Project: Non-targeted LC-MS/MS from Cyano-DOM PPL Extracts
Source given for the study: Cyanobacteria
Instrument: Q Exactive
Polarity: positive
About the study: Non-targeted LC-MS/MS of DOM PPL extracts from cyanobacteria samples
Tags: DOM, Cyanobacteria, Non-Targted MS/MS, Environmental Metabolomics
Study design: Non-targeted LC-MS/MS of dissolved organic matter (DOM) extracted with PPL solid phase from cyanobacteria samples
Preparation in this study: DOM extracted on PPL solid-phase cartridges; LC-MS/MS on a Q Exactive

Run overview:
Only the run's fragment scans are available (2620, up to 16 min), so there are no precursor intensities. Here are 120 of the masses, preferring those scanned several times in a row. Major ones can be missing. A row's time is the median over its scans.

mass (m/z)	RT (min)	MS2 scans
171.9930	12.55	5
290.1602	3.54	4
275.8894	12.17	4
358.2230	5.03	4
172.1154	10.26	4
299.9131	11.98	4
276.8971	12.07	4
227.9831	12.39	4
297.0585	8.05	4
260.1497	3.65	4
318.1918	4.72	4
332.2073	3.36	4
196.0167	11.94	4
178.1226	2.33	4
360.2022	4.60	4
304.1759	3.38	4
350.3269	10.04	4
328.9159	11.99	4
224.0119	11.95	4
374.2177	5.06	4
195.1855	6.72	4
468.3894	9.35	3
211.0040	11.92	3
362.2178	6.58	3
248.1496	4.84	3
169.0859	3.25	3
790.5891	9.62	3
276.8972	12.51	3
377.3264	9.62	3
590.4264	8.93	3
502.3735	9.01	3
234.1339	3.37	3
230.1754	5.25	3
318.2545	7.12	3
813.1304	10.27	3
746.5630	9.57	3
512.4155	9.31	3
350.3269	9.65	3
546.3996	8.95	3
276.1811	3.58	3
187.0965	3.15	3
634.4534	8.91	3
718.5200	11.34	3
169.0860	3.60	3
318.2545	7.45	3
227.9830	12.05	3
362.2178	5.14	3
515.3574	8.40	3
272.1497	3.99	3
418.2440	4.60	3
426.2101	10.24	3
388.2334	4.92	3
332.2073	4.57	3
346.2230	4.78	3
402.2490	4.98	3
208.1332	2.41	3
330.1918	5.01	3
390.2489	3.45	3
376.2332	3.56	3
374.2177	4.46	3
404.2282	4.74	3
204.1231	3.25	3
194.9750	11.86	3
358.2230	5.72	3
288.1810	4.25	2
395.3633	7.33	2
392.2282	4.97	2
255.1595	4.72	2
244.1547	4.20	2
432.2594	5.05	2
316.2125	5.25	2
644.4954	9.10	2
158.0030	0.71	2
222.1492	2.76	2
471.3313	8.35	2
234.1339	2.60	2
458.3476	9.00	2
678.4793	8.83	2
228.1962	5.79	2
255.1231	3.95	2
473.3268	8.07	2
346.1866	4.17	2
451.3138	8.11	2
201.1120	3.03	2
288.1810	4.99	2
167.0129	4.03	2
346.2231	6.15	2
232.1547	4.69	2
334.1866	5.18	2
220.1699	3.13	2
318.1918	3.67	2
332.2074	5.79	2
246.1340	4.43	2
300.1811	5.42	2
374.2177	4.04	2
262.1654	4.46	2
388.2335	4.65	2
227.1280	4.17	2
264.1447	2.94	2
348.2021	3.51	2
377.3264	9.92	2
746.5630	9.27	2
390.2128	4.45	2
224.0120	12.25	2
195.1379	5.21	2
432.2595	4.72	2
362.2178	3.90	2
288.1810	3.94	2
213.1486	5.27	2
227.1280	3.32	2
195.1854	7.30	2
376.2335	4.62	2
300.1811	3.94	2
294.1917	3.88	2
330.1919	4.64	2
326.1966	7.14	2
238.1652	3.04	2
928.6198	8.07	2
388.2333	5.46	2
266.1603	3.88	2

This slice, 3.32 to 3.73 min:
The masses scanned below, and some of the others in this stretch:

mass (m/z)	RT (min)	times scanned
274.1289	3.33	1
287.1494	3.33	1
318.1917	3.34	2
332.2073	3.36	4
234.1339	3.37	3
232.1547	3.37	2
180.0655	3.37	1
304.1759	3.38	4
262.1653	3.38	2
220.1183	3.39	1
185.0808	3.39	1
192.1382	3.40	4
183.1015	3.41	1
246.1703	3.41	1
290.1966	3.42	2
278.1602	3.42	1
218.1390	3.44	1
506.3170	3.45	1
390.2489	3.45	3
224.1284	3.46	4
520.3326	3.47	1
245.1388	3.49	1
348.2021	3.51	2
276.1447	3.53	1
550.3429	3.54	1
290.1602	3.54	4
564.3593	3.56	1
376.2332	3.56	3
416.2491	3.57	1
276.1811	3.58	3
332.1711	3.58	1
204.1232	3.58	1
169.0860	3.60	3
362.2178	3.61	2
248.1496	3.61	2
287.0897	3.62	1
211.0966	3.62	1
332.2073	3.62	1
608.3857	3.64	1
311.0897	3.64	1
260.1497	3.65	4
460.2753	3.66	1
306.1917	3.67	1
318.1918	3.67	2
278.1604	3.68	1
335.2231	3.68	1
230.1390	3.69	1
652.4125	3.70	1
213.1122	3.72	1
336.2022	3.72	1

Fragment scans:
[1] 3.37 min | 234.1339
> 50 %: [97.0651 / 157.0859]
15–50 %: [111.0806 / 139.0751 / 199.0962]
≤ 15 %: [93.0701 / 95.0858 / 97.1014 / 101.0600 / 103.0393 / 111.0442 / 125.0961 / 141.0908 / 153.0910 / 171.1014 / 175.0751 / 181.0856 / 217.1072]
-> Composition C10H20NO5+; not identified further. (p = 1.00).
Annotated peaks:
  95.0858 C7H11+
  97.0651 C6H9O+
  97.1014 C7H13+
  103.0393 C4H7O3+
  111.0442 C6H7O2+
  111.0806 C7H11O+
  125.0961 C8H13O+
  139.0751 C8H11O2+
  141.0908 C8H13O2+ (loss of C2H7NO3)
  153.0910 C9H13O2+
  157.0859 C8H13O3+ (loss of C2H7NO2)
  171.1014 C9H15O3+ (loss of CH5NO2)
  199.0962 C10H15O4+ (loss of H2O + NH3)
  217.1072 C10H17O5+ (loss of NH3)

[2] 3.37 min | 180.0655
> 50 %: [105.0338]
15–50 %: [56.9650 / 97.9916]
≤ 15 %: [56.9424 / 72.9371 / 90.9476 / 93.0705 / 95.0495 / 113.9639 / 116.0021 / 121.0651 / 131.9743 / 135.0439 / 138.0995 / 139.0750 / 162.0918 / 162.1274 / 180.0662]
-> Composition C9H10NO3+; not identified further. (p = 1.00). Likely class: Benzene and substituted derivatives.
Annotated peaks:
  105.0338 C7H5O+ (loss of C2H5NO2)
  121.0651 C8H9O+ (loss of CHNO2)
  180.0662 C9H10NO3+ precursor

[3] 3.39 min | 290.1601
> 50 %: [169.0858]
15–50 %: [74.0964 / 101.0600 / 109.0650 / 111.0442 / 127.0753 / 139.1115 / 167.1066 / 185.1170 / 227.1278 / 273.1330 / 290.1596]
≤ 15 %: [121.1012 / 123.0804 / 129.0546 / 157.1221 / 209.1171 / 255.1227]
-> Composition C13H24NO6+; not identified further. (p = 0.99).
Annotated peaks:
  101.0600 C5H9O2+
  109.0650 C7H9O+
  111.0442 C6H7O2+
  121.1012 C9H13+
  123.0804 C8H11O+
  127.0753 C7H11O2+
  129.0546 C6H9O3+
  139.1115 C9H15O+
  157.1221 C9H17O2+
  167.1066 C10H15O2+
  169.0858 C9H13O3+
  185.1170 C10H17O3+
  209.1171 C12H17O3+
  227.1278 C12H19O4+ (loss of CH5NO2)
  255.1227 C13H19O5+ (loss of H2O + NH3)
  273.1330 C13H21O6+ (loss of NH3)
  290.1596 C13H24NO6+ precursor

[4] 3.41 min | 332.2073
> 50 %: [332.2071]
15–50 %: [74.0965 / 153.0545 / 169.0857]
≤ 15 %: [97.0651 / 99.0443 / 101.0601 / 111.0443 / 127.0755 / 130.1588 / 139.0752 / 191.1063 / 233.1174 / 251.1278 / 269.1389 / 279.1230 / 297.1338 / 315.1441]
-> Ion formula probably C16H30NO6+. A better scan would help confirm this. (p = 0.87).
Annotated peaks:
  97.0651 C6H9O+
  99.0443 C5H7O2+
  101.0601 C5H9O2+
  111.0443 C6H7O2+
  127.0755 C7H11O2+
  139.0752 C8H11O2+
  153.0545 C8H9O3+
  169.0857 C9H13O3+
  233.1174 C14H17O3+
  251.1278 C14H19O4+
  269.1389 C14H21O5+
  332.2071 C16H30NO6+ precursor

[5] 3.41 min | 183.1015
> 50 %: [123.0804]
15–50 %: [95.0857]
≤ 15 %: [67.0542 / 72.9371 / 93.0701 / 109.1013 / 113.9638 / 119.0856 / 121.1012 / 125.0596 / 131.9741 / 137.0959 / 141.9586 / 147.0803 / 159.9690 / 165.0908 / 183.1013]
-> Composition C10H15O3+; not identified further. (p = 1.00).
Annotated peaks:
  95.0857 C7H11+ (loss of C3H4O3)
  119.0856 C9H11+ (loss of CH2O2 + H2O)
  121.1012 C9H13+ (loss of CH2O3)
  123.0804 C8H11O+ (loss of C2H4O2)
  137.0959 C9H13O+ (loss of CH2O2)
  165.0908 C10H13O2+ (loss of H2O)
  183.1013 C10H15O3+ precursor

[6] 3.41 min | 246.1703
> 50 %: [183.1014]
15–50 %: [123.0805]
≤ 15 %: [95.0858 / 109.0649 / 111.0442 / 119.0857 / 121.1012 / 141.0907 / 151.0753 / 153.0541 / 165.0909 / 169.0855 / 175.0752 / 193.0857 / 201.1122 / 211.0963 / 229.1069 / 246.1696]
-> Ion C12H24NO4+, likely [M+NH4]+ of C12H20O4; structure open. (p = 0.95).
Annotated peaks:
  95.0858 C7H11+
  111.0442 C6H7O2+
  121.1012 C9H13+
  123.0805 C8H11O+
  165.0909 C10H13O2+
  169.0855 C9H13O3+
  183.1014 C10H15O3+
  246.1696 C12H24NO4+ precursor

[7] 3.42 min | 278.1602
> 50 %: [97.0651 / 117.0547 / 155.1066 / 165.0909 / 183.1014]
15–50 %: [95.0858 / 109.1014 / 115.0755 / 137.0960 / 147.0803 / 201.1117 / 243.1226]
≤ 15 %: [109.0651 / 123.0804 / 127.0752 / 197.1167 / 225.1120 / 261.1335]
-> Composition C12H24NO6+; not identified further. (p = 1.00).
Annotated peaks:
  95.0858 C7H11+
  97.0651 C6H9O+
  109.0651 C7H9O+
  109.1014 C8H13+
  115.0755 C6H11O2+
  117.0547 C5H9O3+
  123.0804 C8H11O+
  127.0752 C7H11O2+
  137.0960 C9H13O+
  147.0803 C10H11O+
  155.1066 C9H15O2+
  165.0909 C10H13O2+
  183.1014 C10H15O3+
  197.1167 C11H17O3+
  201.1117 C10H17O4+ (loss of C2H7NO2)
  225.1120 C12H17O4+ (loss of 2 H2O + NH3)
  243.1226 C12H19O5+ (loss of H2O + NH3)
  261.1335 C12H21O6+ (loss of NH3)

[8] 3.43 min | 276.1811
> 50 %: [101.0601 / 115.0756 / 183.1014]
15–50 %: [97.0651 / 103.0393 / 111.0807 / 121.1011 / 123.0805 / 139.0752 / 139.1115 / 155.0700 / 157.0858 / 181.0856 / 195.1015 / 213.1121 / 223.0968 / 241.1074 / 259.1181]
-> Ion C13H26NO5+, likely [M+NH4]+ of C13H22O5; structure open. (p = 0.80).
Annotated peaks:
  97.0651 C6H9O+
  101.0601 C5H9O2+
  103.0393 C4H7O3+
  111.0807 C7H11O+
  115.0756 C6H11O2+
  121.1011 C9H13+
  123.0805 C8H11O+
  139.0752 C8H11O2+
  139.1115 C9H15O+
  157.0858 C8H13O3+
  181.0856 C10H13O3+
  183.1014 C10H15O3+
  195.1015 C11H15O3+
  213.1121 C11H17O4+

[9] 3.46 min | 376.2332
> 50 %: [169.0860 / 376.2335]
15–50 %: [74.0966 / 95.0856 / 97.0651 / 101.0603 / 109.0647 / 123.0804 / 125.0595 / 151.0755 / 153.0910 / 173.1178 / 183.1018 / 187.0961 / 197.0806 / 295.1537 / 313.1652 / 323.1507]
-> Ion formula probably C18H34NO7+. A better scan would help confirm this. (p = 0.73).
Annotated peaks:
  95.0856 C7H11+
  97.0651 C6H9O+
  101.0603 C5H9O2+
  109.0647 C7H9O+
  123.0804 C8H11O+
  125.0595 C7H9O2+
  151.0755 C9H11O2+
  153.0910 C9H13O2+
  169.0860 C9H13O3+
  173.1178 C9H17O3+
  183.1018 C10H15O3+
  187.0961 C9H15O4+
  197.0806 C10H13O4+
  295.1537 C16H23O5+
  313.1652 C16H25O6+
  376.2335 C18H34NO7+ precursor

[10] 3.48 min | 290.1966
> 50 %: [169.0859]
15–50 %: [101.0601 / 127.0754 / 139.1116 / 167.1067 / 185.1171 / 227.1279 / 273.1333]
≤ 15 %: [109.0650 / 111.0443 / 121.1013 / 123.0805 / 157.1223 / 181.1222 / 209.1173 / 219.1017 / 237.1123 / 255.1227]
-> Ion formula probably C14H28NO5+. (p = 0.55).
Annotated peaks:
  101.0601 C5H9O2+
  109.0650 C7H9O+
  111.0443 C6H7O2+
  121.1013 C9H13+
  123.0805 C8H11O+
  127.0754 C7H11O2+
  139.1116 C9H15O+
  157.1223 C9H17O2+
  185.1171 C10H17O3+
  209.1173 C12H17O3+
  227.1279 C12H19O4+

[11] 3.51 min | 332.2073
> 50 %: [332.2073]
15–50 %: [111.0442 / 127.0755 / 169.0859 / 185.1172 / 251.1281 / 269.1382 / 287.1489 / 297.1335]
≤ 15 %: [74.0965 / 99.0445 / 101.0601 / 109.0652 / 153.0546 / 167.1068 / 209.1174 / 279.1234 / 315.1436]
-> Ion formula probably C16H30NO6+. A better scan would help confirm this. (p = 0.75).
Annotated peaks:
  99.0445 C5H7O2+
  101.0601 C5H9O2+
  109.0652 C7H9O+
  111.0442 C6H7O2+
  127.0755 C7H11O2+
  153.0546 C8H9O3+
  167.1068 C10H15O2+
  169.0859 C9H13O3+
  185.1172 C10H17O3+
  251.1281 C14H19O4+
  269.1382 C14H21O5+
  287.1489 C14H23O6+ (loss of C2H7N)
  332.2073 C16H30NO6+ precursor

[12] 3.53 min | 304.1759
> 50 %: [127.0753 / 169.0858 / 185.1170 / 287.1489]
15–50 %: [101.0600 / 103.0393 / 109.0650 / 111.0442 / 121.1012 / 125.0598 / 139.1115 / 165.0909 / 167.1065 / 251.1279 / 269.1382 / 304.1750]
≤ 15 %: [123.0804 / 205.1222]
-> Ion C14H26NO6+, likely [M+NH4]+ of C14H22O6; structure open. (p = 0.99).
Annotated peaks:
  101.0600 C5H9O2+
  103.0393 C4H7O3+
  109.0650 C7H9O+
  111.0442 C6H7O2+
  121.1012 C9H13+
  123.0804 C8H11O+
  125.0598 C7H9O2+
  127.0753 C7H11O2+
  139.1115 C9H15O+
  165.0909 C10H13O2+
  167.1065 C10H15O2+
  169.0858 C9H13O3+
  185.1170 C10H17O3+
  205.1222 C13H17O2+
  251.1279 C14H19O4+ (loss of 2 H2O + NH3)
  269.1382 C14H21O5+ (loss of H2O + NH3)
  287.1489 C14H23O6+ (loss of NH3)
  304.1750 C14H26NO6+ precursor

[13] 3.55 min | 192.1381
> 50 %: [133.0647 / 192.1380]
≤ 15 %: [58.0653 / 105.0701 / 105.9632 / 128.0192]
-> Composition C12H18NO+; not identified further. (p = 0.91).
Annotated peaks:
  58.0653 C3H8N+
  105.0701 C8H9+ (loss of C4H9NO)
  133.0647 C9H9O+ (loss of C3H9N)
  192.1380 C12H18NO+ precursor

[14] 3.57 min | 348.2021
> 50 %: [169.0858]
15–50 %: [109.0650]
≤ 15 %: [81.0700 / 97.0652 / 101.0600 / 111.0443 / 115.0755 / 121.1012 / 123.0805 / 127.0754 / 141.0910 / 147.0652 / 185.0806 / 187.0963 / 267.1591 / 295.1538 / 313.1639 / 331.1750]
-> Ion C16H30NO7+, likely [M+NH4]+ of C16H26O7; structure open. (p = 0.97).
Annotated peaks:
  101.0600 C5H9O2+
  109.0650 C7H9O+
  111.0443 C6H7O2+
  123.0805 C8H11O+
  127.0754 C7H11O2+
  169.0858 C9H13O3+
  187.0963 C9H15O4+
  313.1639 C16H25O6+ (loss of H2O + NH3)
  331.1750 C16H27O7+ (loss of NH3)

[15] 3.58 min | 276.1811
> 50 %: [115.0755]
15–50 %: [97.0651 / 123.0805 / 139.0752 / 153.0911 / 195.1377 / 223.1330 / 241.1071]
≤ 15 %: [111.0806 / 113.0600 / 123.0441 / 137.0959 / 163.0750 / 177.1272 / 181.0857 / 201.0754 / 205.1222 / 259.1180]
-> Ion C13H26NO5+, likely [M+NH4]+ of C13H22O5; structure open. (p = 0.86).
Annotated peaks:
  97.0651 C6H9O+
  111.0806 C7H11O+
  113.0600 C6H9O2+
  115.0755 C6H11O2+
  123.0441 C7H7O2+
  123.0805 C8H11O+
  137.0959 C9H13O+
  139.0752 C8H11O2+
  163.0750 C10H11O2+
  177.1272 C12H17O+
  181.0857 C10H13O3+
  195.1377 C12H19O2+
  205.1222 C13H17O2+
  223.1330 C13H19O3+ (loss of 2 H2O + NH3)

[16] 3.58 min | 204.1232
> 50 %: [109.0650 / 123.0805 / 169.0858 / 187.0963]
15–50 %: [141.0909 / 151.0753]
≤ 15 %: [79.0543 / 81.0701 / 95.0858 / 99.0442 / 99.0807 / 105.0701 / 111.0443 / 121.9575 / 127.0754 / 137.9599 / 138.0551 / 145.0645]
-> Level 3: related to the [M+NH4]+ ion of gamma-Octanolactone, CCCCC1CCC(=O)O1, with +CO2 (+43.9898 Da). 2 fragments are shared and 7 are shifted. Likely C9H14O4, observed as [M+NH4]+. The scaffold is a hypothesis.
Annotated peaks:
  79.0543 C6H7+
  81.0701 C6H9+
  99.0442 C5H7O2+
  111.0443 C6H7O2+
  127.0754 C7H11O2+ (loss of C2H7NO2)
  141.0909 C8H13O2+ (loss of CH5NO2)
  151.0753 C9H11O2+ (loss of 2 H2O + NH3)
  169.0858 C9H13O3+ (loss of H2O + NH3)
  187.0963 C9H15O4+ (loss of NH3)

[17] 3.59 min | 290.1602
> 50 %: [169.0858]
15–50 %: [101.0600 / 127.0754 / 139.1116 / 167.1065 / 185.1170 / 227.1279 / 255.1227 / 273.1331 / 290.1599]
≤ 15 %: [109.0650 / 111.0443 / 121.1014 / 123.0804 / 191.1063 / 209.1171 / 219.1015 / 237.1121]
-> Composition C13H24NO6+; not identified further. (p = 0.98).
Annotated peaks:
  101.0600 C5H9O2+
  109.0650 C7H9O+
  111.0443 C6H7O2+
  121.1014 C9H13+
  123.0804 C8H11O+
  127.0754 C7H11O2+
  139.1116 C9H15O+
  167.1065 C10H15O2+
  169.0858 C9H13O3+
  185.1170 C10H17O3+
  191.1063 C12H15O2+
  209.1171 C12H17O3+
  219.1015 C13H15O3+
  227.1279 C12H19O4+ (loss of CH5NO2)
  237.1121 C13H17O4+ (loss of 2 H2O + NH3)
  255.1227 C13H19O5+ (loss of H2O + NH3)
  273.1331 C13H21O6+ (loss of NH3)
  290.1599 C13H24NO6+ precursor

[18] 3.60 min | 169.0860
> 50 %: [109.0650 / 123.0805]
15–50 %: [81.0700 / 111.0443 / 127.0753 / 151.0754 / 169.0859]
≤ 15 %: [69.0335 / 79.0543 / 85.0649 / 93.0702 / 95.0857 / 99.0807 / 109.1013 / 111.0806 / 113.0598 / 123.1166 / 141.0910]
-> Appears at about the same time as scan 16, and the two masses fit one molecule, C9H14O4, as [M+NH4]+ there and [M+H-H2O]+ here. So this ion is probably C9H13O3+.
Annotated peaks:
  69.0335 C4H5O+
  81.0700 C6H9+ (loss of C3H4O3)
  85.0649 C5H9O+ (loss of C4H4O2)
  95.0857 C7H11+ (loss of C2H2O3)
  99.0807 C6H11O+ (loss of C3H2O2)
  109.0650 C7H9O+ (loss of C2H4O2)
  111.0443 C6H7O2+ (loss of C3H6O)
  123.0805 C8H11O+ (loss of CH2O2)
  127.0753 C7H11O2+ (loss of C2H2O)
  141.0910 C8H13O2+ (loss of CO)
  151.0754 C9H11O2+ (loss of H2O)
  169.0859 C9H13O3+ precursor

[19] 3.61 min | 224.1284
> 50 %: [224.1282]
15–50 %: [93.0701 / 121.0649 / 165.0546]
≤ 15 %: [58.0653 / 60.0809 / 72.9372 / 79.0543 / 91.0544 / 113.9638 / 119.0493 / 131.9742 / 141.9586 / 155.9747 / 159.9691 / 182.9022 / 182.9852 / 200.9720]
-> Composition C12H18NO3+; not identified further. (p = 1.00).
Annotated peaks:
  58.0653 C3H8N+
  60.0809 C3H10N+
  79.0543 C6H7+
  91.0544 C7H7+
  93.0701 C7H9+
  119.0493 C8H7O+
  121.0649 C8H9O+
  165.0546 C9H9O3+ (loss of C3H9N)
  224.1282 C12H18NO3+ precursor

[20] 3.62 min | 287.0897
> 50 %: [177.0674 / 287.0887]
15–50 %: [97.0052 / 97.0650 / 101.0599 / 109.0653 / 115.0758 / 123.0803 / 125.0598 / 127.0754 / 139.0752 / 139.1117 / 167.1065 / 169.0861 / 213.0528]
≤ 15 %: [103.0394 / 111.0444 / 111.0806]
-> Low-mass fragments fit 103.0394 C4H7O3+. Tentative formulas, best first: C14H16NaO5+ 0.13. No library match.

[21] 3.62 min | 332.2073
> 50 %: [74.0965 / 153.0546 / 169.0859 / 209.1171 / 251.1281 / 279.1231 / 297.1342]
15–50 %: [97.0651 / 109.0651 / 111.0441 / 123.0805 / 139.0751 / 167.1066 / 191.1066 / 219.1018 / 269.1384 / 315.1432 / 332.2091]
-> Low-mass fragments fit 74.0965 C4H12N+. No formula scored well. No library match.

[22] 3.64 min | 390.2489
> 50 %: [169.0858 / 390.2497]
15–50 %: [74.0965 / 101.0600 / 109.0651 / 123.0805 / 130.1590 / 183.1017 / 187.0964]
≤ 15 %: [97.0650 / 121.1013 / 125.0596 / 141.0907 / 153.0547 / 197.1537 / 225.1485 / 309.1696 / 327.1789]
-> Ion formula probably C19H36NO7+. (p = 0.88).
Annotated peaks:
  97.0650 C6H9O+
  101.0600 C5H9O2+
  109.0651 C7H9O+
  121.1013 C9H13+
  123.0805 C8H11O+
  125.0596 C7H9O2+
  141.0907 C8H13O2+
  153.0547 C8H9O3+
  169.0858 C9H13O3+
  183.1017 C10H15O3+
  187.0964 C9H15O4+
  197.1537 C12H21O2+
  225.1485 C13H21O3+
  309.1696 C17H25O5+
  327.1789 C17H27O6+
  390.2497 C19H36NO7+ precursor

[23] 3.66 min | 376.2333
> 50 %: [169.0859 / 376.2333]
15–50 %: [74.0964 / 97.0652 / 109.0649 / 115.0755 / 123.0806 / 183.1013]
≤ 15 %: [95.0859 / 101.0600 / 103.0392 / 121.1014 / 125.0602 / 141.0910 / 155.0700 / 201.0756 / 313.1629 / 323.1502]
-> Ion formula probably C18H34NO7+. (p = 0.76).
Annotated peaks:
  95.0859 C7H11+
  97.0652 C6H9O+
  101.0600 C5H9O2+
  103.0392 C4H7O3+
  109.0649 C7H9O+
  115.0755 C6H11O2+
  121.1014 C9H13+
  123.0806 C8H11O+
  125.0602 C7H9O2+
  141.0910 C8H13O2+
  155.0700 C8H11O3+
  169.0859 C9H13O3+
  183.1013 C10H15O3+
  201.0756 C9H13O5+
  313.1629 C16H25O6+
  376.2333 C18H34NO7+ precursor

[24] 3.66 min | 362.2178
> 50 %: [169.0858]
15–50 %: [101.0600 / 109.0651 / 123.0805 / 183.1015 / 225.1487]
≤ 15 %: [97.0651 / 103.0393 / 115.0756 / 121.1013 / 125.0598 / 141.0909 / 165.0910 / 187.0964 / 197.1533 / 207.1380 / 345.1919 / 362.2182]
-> Ion C17H32NO7+, likely [M+NH4]+ of C17H28O7; structure open. (p = 0.98).
Annotated peaks:
  97.0651 C6H9O+
  101.0600 C5H9O2+
  103.0393 C4H7O3+
  109.0651 C7H9O+
  115.0756 C6H11O2+
  121.1013 C9H13+
  123.0805 C8H11O+
  125.0598 C7H9O2+
  141.0909 C8H13O2+
  165.0910 C10H13O2+
  169.0858 C9H13O3+
  183.1015 C10H15O3+
  187.0964 C9H15O4+
  197.1533 C12H21O2+
  225.1487 C13H21O3+
  345.1919 C17H29O7+ (loss of NH3)
  362.2182 C17H32NO7+ precursor

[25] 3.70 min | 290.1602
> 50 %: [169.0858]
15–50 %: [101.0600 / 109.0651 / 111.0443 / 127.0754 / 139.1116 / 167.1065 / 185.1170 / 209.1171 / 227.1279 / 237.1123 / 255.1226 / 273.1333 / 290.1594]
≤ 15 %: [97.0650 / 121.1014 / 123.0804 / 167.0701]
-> Composition C13H24NO6+; not identified further. (p = 0.98).
Annotated peaks:
  97.0650 C6H9O+
  101.0600 C5H9O2+
  109.0651 C7H9O+
  111.0443 C6H7O2+
  121.1014 C9H13+
  123.0804 C8H11O+
  127.0754 C7H11O2+
  139.1116 C9H15O+
  167.1065 C10H15O2+
  169.0858 C9H13O3+
  185.1170 C10H17O3+
  209.1171 C12H17O3+
  227.1279 C12H19O4+ (loss of CH5NO2)
  237.1123 C13H17O4+ (loss of 2 H2O + NH3)
  255.1226 C13H19O5+ (loss of H2O + NH3)
  273.1333 C13H21O6+ (loss of NH3)
  290.1594 C13H24NO6+ precursor

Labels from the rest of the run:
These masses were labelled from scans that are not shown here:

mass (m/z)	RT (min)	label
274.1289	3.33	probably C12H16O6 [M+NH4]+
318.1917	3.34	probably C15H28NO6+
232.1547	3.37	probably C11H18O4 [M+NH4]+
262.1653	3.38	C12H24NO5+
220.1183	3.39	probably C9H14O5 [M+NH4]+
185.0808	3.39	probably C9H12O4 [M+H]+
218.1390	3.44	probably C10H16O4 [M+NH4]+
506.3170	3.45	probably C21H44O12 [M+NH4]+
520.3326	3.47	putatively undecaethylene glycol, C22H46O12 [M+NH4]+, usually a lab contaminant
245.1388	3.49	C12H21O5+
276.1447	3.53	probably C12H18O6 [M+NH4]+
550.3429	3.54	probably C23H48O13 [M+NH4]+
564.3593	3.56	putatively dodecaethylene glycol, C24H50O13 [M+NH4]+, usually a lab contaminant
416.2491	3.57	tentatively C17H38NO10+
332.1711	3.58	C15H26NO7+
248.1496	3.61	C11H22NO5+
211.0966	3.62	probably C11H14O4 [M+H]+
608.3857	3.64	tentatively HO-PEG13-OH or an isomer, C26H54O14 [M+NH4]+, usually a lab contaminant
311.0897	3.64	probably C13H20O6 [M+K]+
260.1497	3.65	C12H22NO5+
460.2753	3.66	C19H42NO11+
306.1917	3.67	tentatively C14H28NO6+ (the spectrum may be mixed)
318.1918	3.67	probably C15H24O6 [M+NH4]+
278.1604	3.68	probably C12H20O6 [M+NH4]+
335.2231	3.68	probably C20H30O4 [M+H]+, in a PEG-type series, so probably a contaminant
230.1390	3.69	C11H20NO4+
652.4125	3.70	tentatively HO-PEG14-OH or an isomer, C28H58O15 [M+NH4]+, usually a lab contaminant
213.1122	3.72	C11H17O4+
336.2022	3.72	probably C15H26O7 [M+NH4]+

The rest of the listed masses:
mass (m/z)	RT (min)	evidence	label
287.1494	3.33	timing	probably [M+H]+ of the molecule that gives 304.1759 (C14H22O6)
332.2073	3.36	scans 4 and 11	tentatively C16H30NO6+
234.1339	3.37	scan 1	C10H20NO5+
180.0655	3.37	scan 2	C9H10NO3+
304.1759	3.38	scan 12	probably C14H22O6 [M+NH4]+
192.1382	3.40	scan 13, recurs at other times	C12H18NO+ (perhaps background, or a peak's tail)
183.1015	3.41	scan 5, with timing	probably [M+H-H2O]+ of the molecule that gives 218.1390 (C10H16O4)
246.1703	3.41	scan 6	probably C12H20O4 [M+NH4]+
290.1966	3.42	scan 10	tentatively C14H28NO5+
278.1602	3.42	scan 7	C12H24NO6+
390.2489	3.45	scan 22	tentatively C19H36NO7+
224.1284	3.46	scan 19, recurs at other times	C12H18NO3+ (perhaps background, or a peak's tail)
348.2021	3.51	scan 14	probably C16H26O7 [M+NH4]+
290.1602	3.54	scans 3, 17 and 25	C13H24NO6+
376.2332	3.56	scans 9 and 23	tentatively C18H34NO7+
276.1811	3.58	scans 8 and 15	probably C13H22O5 [M+NH4]+
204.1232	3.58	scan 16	probably C9H14O4 [M+NH4]+
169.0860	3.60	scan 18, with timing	probably [M+H-H2O]+ of the molecule that gives 204.1232 (C9H14O4)
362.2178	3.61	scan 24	probably C17H28O7 [M+NH4]+
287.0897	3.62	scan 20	no label
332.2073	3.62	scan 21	no label

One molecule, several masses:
- At 3.38 min, 2 masses probably come from one molecule, C14H22O6: 304.1759 [M+NH4]+ and 287.1494 [M+H]+.
- At 3.44 min, 2 masses probably come from one molecule, C10H16O4: 218.1390 [M+NH4]+ and 183.1015 [M+H-H2O]+.
- At 3.58 min, 2 masses probably come from one molecule, C9H14O4: 204.1232 [M+NH4]+ and 169.0860 [M+H-H2O]+.